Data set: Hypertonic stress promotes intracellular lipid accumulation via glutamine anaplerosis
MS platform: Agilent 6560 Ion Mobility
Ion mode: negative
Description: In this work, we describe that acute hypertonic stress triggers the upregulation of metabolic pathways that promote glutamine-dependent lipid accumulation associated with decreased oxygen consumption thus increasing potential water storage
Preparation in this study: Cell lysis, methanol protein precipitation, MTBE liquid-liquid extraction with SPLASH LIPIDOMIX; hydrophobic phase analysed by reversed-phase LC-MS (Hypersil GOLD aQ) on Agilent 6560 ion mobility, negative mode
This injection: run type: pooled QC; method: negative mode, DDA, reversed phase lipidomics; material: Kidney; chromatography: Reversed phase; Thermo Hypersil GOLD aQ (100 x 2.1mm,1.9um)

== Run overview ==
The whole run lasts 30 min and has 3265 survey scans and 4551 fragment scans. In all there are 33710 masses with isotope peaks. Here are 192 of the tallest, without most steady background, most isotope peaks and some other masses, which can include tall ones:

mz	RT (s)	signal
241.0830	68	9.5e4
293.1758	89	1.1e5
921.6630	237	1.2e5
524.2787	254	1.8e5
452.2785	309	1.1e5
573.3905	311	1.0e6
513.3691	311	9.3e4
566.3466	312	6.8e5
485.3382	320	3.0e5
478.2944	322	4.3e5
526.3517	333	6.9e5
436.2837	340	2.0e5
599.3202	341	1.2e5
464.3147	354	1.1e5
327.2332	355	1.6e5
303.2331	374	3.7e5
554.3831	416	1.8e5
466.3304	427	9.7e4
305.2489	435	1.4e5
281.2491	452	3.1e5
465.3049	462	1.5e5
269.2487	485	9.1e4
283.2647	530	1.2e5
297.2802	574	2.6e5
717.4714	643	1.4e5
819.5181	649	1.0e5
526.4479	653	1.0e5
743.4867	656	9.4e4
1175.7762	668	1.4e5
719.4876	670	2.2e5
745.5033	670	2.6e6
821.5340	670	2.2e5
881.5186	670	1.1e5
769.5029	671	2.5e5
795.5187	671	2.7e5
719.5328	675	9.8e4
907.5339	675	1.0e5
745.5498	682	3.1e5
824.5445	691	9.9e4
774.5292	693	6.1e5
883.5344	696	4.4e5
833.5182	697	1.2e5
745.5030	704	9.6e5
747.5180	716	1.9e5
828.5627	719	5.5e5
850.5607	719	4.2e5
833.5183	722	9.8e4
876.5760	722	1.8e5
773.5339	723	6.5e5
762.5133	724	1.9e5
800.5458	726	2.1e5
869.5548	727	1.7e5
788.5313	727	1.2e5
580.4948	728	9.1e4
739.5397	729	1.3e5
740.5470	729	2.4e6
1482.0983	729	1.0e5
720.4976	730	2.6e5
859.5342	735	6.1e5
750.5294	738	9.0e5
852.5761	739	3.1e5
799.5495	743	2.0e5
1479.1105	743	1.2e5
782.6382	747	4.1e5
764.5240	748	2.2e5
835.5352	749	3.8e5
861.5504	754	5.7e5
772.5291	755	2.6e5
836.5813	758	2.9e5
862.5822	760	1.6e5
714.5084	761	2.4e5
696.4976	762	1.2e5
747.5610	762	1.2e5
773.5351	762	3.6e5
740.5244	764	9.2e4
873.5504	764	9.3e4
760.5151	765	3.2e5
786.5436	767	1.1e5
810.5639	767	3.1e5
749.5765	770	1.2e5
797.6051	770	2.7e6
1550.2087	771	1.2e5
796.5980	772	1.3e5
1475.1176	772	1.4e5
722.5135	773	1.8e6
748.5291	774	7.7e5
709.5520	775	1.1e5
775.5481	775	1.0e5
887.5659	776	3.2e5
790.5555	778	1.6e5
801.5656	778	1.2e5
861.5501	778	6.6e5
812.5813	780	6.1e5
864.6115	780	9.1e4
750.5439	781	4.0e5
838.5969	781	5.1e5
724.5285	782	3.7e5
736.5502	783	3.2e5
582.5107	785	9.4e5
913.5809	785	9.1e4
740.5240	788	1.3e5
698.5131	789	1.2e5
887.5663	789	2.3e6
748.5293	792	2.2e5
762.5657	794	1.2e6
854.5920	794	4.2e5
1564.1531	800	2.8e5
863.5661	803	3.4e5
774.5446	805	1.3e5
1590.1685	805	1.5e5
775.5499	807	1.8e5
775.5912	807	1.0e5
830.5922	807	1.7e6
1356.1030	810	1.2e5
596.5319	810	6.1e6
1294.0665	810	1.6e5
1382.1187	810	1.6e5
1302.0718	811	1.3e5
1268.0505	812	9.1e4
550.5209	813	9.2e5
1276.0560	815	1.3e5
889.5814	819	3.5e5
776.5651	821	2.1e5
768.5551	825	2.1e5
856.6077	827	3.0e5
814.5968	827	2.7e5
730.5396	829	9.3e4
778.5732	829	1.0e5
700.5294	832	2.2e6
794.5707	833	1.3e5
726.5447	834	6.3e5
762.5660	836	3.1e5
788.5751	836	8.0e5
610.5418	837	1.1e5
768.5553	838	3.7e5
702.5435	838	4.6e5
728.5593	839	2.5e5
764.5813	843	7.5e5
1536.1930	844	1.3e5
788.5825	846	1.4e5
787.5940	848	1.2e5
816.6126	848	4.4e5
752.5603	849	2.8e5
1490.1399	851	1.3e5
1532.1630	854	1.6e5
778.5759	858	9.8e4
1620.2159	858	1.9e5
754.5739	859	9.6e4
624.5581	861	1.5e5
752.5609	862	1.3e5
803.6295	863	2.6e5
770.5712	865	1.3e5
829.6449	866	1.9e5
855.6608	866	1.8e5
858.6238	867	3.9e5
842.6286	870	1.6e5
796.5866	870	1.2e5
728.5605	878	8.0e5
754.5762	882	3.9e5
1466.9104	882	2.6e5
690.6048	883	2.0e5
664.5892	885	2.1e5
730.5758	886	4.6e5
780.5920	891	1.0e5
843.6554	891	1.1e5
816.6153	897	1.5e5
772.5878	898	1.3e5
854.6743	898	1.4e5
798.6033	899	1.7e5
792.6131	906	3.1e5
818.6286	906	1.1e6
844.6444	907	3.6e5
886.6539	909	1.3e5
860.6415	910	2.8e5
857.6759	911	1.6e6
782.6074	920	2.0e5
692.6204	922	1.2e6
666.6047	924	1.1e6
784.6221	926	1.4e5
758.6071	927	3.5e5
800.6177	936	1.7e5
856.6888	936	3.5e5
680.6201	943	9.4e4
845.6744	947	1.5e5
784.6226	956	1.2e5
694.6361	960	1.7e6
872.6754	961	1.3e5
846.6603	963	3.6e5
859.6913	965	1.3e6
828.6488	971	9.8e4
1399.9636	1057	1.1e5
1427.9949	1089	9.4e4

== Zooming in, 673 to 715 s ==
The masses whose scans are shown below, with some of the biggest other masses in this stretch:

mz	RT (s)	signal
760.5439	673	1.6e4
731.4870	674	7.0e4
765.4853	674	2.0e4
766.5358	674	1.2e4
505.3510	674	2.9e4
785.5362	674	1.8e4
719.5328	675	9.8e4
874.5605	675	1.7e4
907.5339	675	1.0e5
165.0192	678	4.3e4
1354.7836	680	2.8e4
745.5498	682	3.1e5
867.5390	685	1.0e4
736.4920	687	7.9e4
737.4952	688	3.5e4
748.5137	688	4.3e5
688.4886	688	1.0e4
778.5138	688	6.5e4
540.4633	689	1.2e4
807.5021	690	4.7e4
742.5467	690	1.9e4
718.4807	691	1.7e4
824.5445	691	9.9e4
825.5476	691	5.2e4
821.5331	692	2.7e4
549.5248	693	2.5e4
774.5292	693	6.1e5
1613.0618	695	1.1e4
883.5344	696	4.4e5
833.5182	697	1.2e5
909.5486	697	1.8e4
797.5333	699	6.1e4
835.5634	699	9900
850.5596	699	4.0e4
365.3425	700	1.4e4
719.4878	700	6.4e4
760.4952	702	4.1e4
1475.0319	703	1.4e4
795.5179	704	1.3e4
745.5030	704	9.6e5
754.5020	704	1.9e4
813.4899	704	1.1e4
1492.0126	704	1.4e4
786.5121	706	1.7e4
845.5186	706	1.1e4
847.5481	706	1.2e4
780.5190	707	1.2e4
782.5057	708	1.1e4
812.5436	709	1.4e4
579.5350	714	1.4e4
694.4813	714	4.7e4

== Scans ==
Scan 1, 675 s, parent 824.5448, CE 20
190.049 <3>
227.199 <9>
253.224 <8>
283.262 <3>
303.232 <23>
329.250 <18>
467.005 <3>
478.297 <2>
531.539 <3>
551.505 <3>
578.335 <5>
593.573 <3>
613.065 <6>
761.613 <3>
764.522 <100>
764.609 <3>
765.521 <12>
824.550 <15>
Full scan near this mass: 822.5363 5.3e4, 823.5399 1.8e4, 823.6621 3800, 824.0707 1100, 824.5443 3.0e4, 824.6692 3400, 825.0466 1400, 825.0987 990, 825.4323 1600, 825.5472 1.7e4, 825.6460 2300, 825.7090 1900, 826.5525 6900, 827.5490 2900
Ion C45H79NO10P-, likely [M+HCOO]- of C44H78NO8P; structure open. Likely class: Glycerophospholipids.
Peak formulas, by exact mass: 303.232 C20H31O2-; 764.522 C43H75NO8P- (C2H4O2 lost); 824.550 C45H79NO10P- precursor

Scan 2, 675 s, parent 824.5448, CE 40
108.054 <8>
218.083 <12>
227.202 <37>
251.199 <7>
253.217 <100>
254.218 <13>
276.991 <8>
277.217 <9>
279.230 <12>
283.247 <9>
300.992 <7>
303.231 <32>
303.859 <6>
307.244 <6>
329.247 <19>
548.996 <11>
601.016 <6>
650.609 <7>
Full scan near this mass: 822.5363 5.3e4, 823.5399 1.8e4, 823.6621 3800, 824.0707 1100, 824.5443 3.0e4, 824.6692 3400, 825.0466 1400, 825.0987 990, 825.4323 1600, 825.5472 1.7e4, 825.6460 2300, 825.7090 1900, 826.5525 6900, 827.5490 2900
Ion C45H79NO10P-, likely [M+HCOO]- of C44H78NO8P; structure open. Likely class: Glycerophospholipids.
Peak formulas, by exact mass: 227.202 C14H27O2-; 253.217 C16H29O2-; 277.217 C18H29O2-; 329.247 C22H33O2-

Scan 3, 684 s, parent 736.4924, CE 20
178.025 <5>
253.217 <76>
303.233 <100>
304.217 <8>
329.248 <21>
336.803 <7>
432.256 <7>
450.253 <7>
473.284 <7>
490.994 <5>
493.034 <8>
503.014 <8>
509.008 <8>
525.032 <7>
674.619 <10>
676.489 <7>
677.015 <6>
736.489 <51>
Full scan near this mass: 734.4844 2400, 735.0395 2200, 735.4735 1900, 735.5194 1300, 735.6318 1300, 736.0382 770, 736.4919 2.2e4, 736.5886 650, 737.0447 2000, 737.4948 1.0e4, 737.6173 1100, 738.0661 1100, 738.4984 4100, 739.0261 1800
Ion C41H71NO8P-, likely [M-H]- of C41H72NO8P; structure open. Likely class: Glycerophospholipids.
Peak formulas, by exact mass: 253.217 C16H29O2-; 329.248 C22H33O2-; 736.489 C41H71NO8P- precursor

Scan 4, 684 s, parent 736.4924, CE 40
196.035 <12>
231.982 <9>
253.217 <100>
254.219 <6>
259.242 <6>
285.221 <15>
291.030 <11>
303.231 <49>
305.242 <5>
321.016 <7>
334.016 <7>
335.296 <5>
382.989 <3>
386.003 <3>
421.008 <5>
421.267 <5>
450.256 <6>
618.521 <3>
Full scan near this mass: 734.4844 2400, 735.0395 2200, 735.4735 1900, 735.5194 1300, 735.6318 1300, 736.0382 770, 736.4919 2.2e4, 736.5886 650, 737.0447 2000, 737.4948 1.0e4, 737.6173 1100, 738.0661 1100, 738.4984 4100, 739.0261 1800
Ion C41H71NO8P-, likely [M-H]- of C41H72NO8P; structure open. Likely class: Glycerophospholipids.
Peak formulas, by exact mass: 253.217 C16H29O2-; 259.242 C19H31-; 285.221 C20H29O-; 303.231 C20H31O2-; 321.016 C14H10O7P-

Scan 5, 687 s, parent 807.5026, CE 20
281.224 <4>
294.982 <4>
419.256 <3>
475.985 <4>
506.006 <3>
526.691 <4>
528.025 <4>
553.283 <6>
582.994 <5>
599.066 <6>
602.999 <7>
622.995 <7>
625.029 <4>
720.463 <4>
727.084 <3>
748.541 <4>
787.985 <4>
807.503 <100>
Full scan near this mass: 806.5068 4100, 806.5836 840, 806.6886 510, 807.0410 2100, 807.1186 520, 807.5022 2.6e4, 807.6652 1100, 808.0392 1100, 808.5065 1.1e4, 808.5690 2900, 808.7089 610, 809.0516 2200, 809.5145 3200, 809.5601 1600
Best ion formula, uncertain: C41H76O13P-.

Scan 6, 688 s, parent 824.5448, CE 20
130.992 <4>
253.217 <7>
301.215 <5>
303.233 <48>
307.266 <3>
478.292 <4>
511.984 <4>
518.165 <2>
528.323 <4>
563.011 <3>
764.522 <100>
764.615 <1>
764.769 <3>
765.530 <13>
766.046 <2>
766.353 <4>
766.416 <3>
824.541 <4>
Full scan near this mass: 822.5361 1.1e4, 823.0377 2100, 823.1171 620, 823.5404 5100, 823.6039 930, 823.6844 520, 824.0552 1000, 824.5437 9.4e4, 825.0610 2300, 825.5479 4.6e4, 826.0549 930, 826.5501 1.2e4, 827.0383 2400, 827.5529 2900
PC 16:1_20:4, C44H78NO8P, [M+HCOO]-; phosphatidylcholine by its class-specific fragments.
Peak formulas, by exact mass: 253.217 C16H29O2-; 303.233 C20H31O2-; 764.522 C43H75NO8P- (C2H4O2 lost); 765.530 C43H76NO8P-•; 824.541 C45H79NO10P- precursor

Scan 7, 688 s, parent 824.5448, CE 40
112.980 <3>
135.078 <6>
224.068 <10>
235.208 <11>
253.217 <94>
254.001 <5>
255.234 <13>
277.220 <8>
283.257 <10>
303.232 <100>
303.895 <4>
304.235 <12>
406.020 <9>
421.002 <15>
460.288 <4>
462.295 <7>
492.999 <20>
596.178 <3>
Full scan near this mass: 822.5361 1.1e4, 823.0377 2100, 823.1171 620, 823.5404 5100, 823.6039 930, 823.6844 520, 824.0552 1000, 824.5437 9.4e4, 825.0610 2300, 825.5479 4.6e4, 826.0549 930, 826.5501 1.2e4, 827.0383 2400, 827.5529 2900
Lipid PC 36:5 (C44H78NO8P, [M+HCOO]-); chains and positions are not fixed.
Peak formulas, by exact mass: 224.068 C7H15NO5P-; 253.217 C16H29O2-; 303.232 C20H31O2-

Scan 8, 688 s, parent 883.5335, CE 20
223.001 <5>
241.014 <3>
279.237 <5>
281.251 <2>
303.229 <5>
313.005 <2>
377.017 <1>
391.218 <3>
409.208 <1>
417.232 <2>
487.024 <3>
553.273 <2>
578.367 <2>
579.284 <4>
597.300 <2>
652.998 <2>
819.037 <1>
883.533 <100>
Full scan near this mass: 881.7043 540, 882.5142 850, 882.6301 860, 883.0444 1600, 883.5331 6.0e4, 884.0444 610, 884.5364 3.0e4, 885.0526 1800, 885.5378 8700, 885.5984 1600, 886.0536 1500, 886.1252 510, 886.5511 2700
Composition C47H80O13P-; not identified further.

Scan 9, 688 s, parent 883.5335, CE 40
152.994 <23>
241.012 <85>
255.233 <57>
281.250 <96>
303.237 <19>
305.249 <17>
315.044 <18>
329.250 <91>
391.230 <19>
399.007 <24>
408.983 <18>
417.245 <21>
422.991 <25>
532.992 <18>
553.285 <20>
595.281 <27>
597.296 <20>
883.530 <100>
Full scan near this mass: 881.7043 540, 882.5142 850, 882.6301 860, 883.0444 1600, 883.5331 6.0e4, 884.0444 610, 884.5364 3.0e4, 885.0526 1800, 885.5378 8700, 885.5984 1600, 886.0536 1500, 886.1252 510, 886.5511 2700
phosphatidylinositol; PI 16:0_22:5; C47H81O13P; [M-H]-.
Peak formulas, by exact mass: 152.994 C3H6O5P-; 255.233 C16H31O2-; 883.530 C47H80O13P- precursor

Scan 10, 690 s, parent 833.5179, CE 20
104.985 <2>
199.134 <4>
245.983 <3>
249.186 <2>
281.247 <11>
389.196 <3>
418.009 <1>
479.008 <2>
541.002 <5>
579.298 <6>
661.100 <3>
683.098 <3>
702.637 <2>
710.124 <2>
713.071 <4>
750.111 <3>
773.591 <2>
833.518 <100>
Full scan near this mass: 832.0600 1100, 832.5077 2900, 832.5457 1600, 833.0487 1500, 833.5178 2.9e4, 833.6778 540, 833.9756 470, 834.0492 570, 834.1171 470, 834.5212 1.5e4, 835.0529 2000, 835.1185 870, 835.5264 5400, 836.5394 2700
Likely the lipid PI 34:2 (C43H79O13P, [M-H]-).

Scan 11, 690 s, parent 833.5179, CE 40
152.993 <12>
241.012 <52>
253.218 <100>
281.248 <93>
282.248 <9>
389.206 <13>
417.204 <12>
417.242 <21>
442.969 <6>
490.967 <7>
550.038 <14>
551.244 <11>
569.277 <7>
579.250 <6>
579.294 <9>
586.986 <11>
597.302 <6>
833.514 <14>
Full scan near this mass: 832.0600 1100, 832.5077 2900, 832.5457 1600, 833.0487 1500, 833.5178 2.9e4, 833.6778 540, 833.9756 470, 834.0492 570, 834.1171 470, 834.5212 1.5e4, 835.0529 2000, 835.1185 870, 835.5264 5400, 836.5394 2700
PI 16:1_18:1, C43H79O13P, [M-H]-; phosphatidylinositol by its class-specific fragments.
Peak formulas, by exact mass: 241.012 C6H10O8P-; 281.248 C18H33O2-; 417.204 C20H34O7P-; 417.242 C28H33O3-; 579.294 C27H48O11P-; 597.302 C27H50O12P-; 833.514 C43H78O13P- precursor

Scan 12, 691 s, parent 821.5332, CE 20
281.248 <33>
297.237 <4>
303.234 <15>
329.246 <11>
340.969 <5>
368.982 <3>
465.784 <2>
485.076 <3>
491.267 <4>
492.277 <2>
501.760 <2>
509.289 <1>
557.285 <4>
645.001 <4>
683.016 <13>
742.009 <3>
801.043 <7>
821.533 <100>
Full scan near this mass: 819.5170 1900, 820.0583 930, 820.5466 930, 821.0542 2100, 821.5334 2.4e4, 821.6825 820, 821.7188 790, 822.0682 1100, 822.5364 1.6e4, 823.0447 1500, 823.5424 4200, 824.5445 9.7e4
Composition C46H78O10P-; not identified further.

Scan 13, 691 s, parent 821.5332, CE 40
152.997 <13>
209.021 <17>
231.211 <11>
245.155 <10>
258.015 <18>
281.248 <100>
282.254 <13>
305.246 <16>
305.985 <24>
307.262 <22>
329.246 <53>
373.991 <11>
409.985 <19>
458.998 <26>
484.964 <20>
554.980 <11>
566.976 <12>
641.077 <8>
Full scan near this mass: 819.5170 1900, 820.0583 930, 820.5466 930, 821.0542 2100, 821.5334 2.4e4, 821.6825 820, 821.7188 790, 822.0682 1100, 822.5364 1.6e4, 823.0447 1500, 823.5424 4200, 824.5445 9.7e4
phosphatidylglycerol (or its isomer BMP); PG 18:1_22:5; C46H79O10P; [M-H]-.
Peak formulas, by exact mass: 209.021 C6H10O6P-; 231.211 C17H27-; 245.155 C16H21O2-; 281.248 C18H33O2-; 307.262 C20H35O2-

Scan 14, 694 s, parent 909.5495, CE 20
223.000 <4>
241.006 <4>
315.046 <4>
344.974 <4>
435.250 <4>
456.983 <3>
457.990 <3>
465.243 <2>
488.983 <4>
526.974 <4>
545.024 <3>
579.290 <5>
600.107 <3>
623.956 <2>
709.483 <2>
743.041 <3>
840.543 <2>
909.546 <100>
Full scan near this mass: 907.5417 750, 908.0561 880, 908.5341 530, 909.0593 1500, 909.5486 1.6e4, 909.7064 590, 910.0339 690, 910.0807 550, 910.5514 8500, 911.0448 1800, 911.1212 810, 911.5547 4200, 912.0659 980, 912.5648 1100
Ion C49H82O13P-, likely [M-H]- of C49H83O13P; structure open.

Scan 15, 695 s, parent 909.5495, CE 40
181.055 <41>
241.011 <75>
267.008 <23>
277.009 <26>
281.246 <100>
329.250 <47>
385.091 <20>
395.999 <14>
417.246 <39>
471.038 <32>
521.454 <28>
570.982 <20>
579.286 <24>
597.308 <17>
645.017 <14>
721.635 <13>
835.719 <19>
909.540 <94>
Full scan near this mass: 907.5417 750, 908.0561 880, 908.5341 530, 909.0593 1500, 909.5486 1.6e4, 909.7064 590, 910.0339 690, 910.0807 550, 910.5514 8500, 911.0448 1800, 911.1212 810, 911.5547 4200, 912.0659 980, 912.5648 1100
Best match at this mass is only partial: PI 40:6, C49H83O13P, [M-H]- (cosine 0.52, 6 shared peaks).

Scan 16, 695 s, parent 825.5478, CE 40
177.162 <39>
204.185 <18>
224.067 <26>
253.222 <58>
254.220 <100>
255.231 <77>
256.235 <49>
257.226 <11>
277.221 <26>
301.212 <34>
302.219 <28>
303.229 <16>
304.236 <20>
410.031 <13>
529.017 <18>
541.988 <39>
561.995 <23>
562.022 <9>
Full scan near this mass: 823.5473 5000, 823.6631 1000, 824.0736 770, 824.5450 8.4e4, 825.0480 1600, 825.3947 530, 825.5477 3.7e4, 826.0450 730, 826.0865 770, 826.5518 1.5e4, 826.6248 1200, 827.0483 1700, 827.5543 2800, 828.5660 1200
Composition C45H79NO10P-; not identified further. The selected precursor is its M+1 isotope peak.

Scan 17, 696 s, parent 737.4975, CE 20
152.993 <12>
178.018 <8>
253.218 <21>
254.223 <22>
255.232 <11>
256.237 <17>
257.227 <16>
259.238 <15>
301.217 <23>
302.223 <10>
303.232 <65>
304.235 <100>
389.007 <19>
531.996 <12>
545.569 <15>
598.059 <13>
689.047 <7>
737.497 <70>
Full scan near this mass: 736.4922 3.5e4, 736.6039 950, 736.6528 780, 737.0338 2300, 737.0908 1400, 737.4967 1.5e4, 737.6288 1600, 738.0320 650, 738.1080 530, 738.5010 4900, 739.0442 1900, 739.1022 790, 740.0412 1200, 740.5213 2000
Best ion formula, uncertain: C38H74O11P-. This ion alone may not settle the call.

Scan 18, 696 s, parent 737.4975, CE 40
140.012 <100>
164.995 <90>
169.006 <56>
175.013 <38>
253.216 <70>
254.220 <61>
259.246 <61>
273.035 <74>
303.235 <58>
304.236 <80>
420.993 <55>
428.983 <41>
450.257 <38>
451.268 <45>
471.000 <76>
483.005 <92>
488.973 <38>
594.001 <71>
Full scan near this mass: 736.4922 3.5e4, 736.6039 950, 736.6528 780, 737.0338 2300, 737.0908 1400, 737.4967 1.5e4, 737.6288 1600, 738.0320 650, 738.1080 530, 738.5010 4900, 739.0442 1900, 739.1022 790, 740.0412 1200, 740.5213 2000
Best ion formula, uncertain: C38H74O11P-. This ion alone may not settle the call. Some main peaks are unassigned, so the spectrum may be mixed.

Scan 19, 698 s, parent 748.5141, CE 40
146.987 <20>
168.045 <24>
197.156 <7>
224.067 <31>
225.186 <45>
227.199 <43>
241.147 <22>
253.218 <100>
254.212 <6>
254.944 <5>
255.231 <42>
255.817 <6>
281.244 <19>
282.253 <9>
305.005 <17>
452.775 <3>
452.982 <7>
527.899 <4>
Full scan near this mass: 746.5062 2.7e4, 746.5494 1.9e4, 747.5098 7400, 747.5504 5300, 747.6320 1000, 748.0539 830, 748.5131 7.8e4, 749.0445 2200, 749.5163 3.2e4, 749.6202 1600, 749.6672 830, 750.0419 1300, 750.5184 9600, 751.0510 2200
Composition C39H75NO10P-; not identified further.

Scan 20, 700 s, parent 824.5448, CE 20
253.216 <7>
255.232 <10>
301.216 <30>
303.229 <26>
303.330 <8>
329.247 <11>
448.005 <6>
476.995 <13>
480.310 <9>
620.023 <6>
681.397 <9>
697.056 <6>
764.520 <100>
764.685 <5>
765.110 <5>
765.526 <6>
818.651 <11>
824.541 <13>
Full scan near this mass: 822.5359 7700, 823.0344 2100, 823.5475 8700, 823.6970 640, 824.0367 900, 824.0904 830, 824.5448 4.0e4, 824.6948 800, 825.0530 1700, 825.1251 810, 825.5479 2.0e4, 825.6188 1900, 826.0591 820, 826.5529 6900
Level 3: PC 16:0_20:5 | C44H78NO8P | [M+HCOO]-.
Peak formulas, by exact mass: 253.216 C16H29O2-; 255.232 C16H31O2-; 301.216 C20H29O2-; 329.247 C22H33O2-; 764.520 C43H75NO8P- (C2H4O2 lost); 824.541 C45H79NO10P- precursor

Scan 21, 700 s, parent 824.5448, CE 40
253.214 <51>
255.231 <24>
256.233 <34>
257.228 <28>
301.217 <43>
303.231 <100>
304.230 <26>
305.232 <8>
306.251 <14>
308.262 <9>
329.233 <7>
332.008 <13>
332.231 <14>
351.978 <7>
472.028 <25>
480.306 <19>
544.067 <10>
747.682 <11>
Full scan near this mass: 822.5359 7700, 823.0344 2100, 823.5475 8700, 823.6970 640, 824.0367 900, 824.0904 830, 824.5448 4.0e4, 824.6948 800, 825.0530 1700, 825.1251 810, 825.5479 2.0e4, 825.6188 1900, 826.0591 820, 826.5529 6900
Ion C45H79NO10P-, likely [M+HCOO]- of C44H78NO8P; structure open.

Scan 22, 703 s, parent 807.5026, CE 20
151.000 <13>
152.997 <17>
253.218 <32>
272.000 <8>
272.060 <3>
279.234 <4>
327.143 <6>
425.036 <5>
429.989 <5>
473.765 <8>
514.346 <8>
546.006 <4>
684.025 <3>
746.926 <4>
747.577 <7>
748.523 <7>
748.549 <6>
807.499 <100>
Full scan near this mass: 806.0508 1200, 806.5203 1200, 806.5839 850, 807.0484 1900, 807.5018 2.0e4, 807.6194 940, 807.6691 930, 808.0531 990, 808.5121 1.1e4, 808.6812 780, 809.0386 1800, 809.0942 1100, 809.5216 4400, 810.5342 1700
Composition C41H76O13P-; not identified further. This scan alone may not settle the call.

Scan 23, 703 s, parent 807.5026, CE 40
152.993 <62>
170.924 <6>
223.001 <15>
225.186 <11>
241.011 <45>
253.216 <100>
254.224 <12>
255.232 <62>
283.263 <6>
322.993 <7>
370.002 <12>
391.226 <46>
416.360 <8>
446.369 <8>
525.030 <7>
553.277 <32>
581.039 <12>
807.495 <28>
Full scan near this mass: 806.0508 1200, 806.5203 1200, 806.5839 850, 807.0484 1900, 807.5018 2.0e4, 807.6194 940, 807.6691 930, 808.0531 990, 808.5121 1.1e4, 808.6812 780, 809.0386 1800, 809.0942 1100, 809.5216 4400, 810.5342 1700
[M-H]- of PI 16:0_16:1, C41H77O13P (rule-based lipid annotation).
Peak formulas, by exact mass: 223.001 C6H8O7P-; 225.186 C14H25O2-; 241.011 C6H10O8P-; 253.216 C16H29O2-; 255.232 C16H31O2-; 283.263 C18H35O2-; 553.277 C25H46O11P-; 807.495 C41H76O13P- precursor

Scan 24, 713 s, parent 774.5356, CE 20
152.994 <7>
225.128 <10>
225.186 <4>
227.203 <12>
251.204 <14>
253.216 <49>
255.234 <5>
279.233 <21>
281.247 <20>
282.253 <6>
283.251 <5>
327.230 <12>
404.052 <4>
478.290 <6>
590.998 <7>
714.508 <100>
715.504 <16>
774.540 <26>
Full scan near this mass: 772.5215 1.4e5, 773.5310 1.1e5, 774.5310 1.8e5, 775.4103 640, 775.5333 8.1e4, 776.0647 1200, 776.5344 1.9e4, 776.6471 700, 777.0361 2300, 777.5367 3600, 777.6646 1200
Best ion formula, uncertain: C42H78O10P-. The selected precursor is its M+1 isotope peak.

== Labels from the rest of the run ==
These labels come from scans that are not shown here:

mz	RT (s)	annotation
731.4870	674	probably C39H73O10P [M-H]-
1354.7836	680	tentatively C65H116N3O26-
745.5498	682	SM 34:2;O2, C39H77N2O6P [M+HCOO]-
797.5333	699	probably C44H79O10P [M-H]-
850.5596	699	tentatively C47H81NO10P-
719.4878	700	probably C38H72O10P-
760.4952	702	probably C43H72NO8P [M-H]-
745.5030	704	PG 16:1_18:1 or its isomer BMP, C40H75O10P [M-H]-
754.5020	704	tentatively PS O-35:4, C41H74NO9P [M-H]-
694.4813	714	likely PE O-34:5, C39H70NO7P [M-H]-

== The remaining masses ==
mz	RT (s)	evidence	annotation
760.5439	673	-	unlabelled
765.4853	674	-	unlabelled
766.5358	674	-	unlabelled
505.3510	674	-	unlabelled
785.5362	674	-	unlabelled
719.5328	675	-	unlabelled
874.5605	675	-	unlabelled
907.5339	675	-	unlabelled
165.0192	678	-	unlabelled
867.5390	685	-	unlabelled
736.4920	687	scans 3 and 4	probably C41H72NO8P [M-H]-
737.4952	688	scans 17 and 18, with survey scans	probably an isotope peak of 736.4920, and not the ion that its scan alone suggests
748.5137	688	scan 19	probably C39H75NO10P-
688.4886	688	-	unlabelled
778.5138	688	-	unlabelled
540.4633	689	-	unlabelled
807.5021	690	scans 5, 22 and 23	PI 16:0_16:1, C41H77O13P [M-H]-
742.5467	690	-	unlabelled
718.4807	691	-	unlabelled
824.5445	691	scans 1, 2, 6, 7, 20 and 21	PC 16:1_20:4, C44H78NO8P [M+HCOO]-
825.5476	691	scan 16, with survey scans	probably an isotope peak of 824.5445
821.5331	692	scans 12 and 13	PG 18:1_22:5 or its isomer BMP, C46H79O10P [M-H]-
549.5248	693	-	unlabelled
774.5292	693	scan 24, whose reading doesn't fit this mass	unlabelled
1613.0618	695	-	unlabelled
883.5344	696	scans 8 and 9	PI 16:0_22:5, C47H81O13P [M-H]-
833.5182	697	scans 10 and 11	likely PI 34:2, C43H79O13P [M-H]-
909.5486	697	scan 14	probably C49H83O13P [M-H]-
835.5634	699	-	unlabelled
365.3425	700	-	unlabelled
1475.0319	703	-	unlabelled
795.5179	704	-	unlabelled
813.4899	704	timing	probably [M-H+HCOONa]- of the molecule that gives 745.5030 (PG 16:1_18:1 or its isomer BMP)
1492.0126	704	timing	probably [2M-H]- of the molecule that gives 745.5030 (PG 16:1_18:1 or its isomer BMP)
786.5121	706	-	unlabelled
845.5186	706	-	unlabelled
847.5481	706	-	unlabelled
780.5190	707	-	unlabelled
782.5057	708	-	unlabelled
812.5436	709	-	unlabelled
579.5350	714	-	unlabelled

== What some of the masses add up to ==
- At 704 s, 3 masses probably come from one molecule, PG 16:1_18:1 or its isomer BMP (C40H75O10P): 745.5030 [M-H]-, 813.4899 [M-H+HCOONa]- and 1492.0126 [2M-H]-.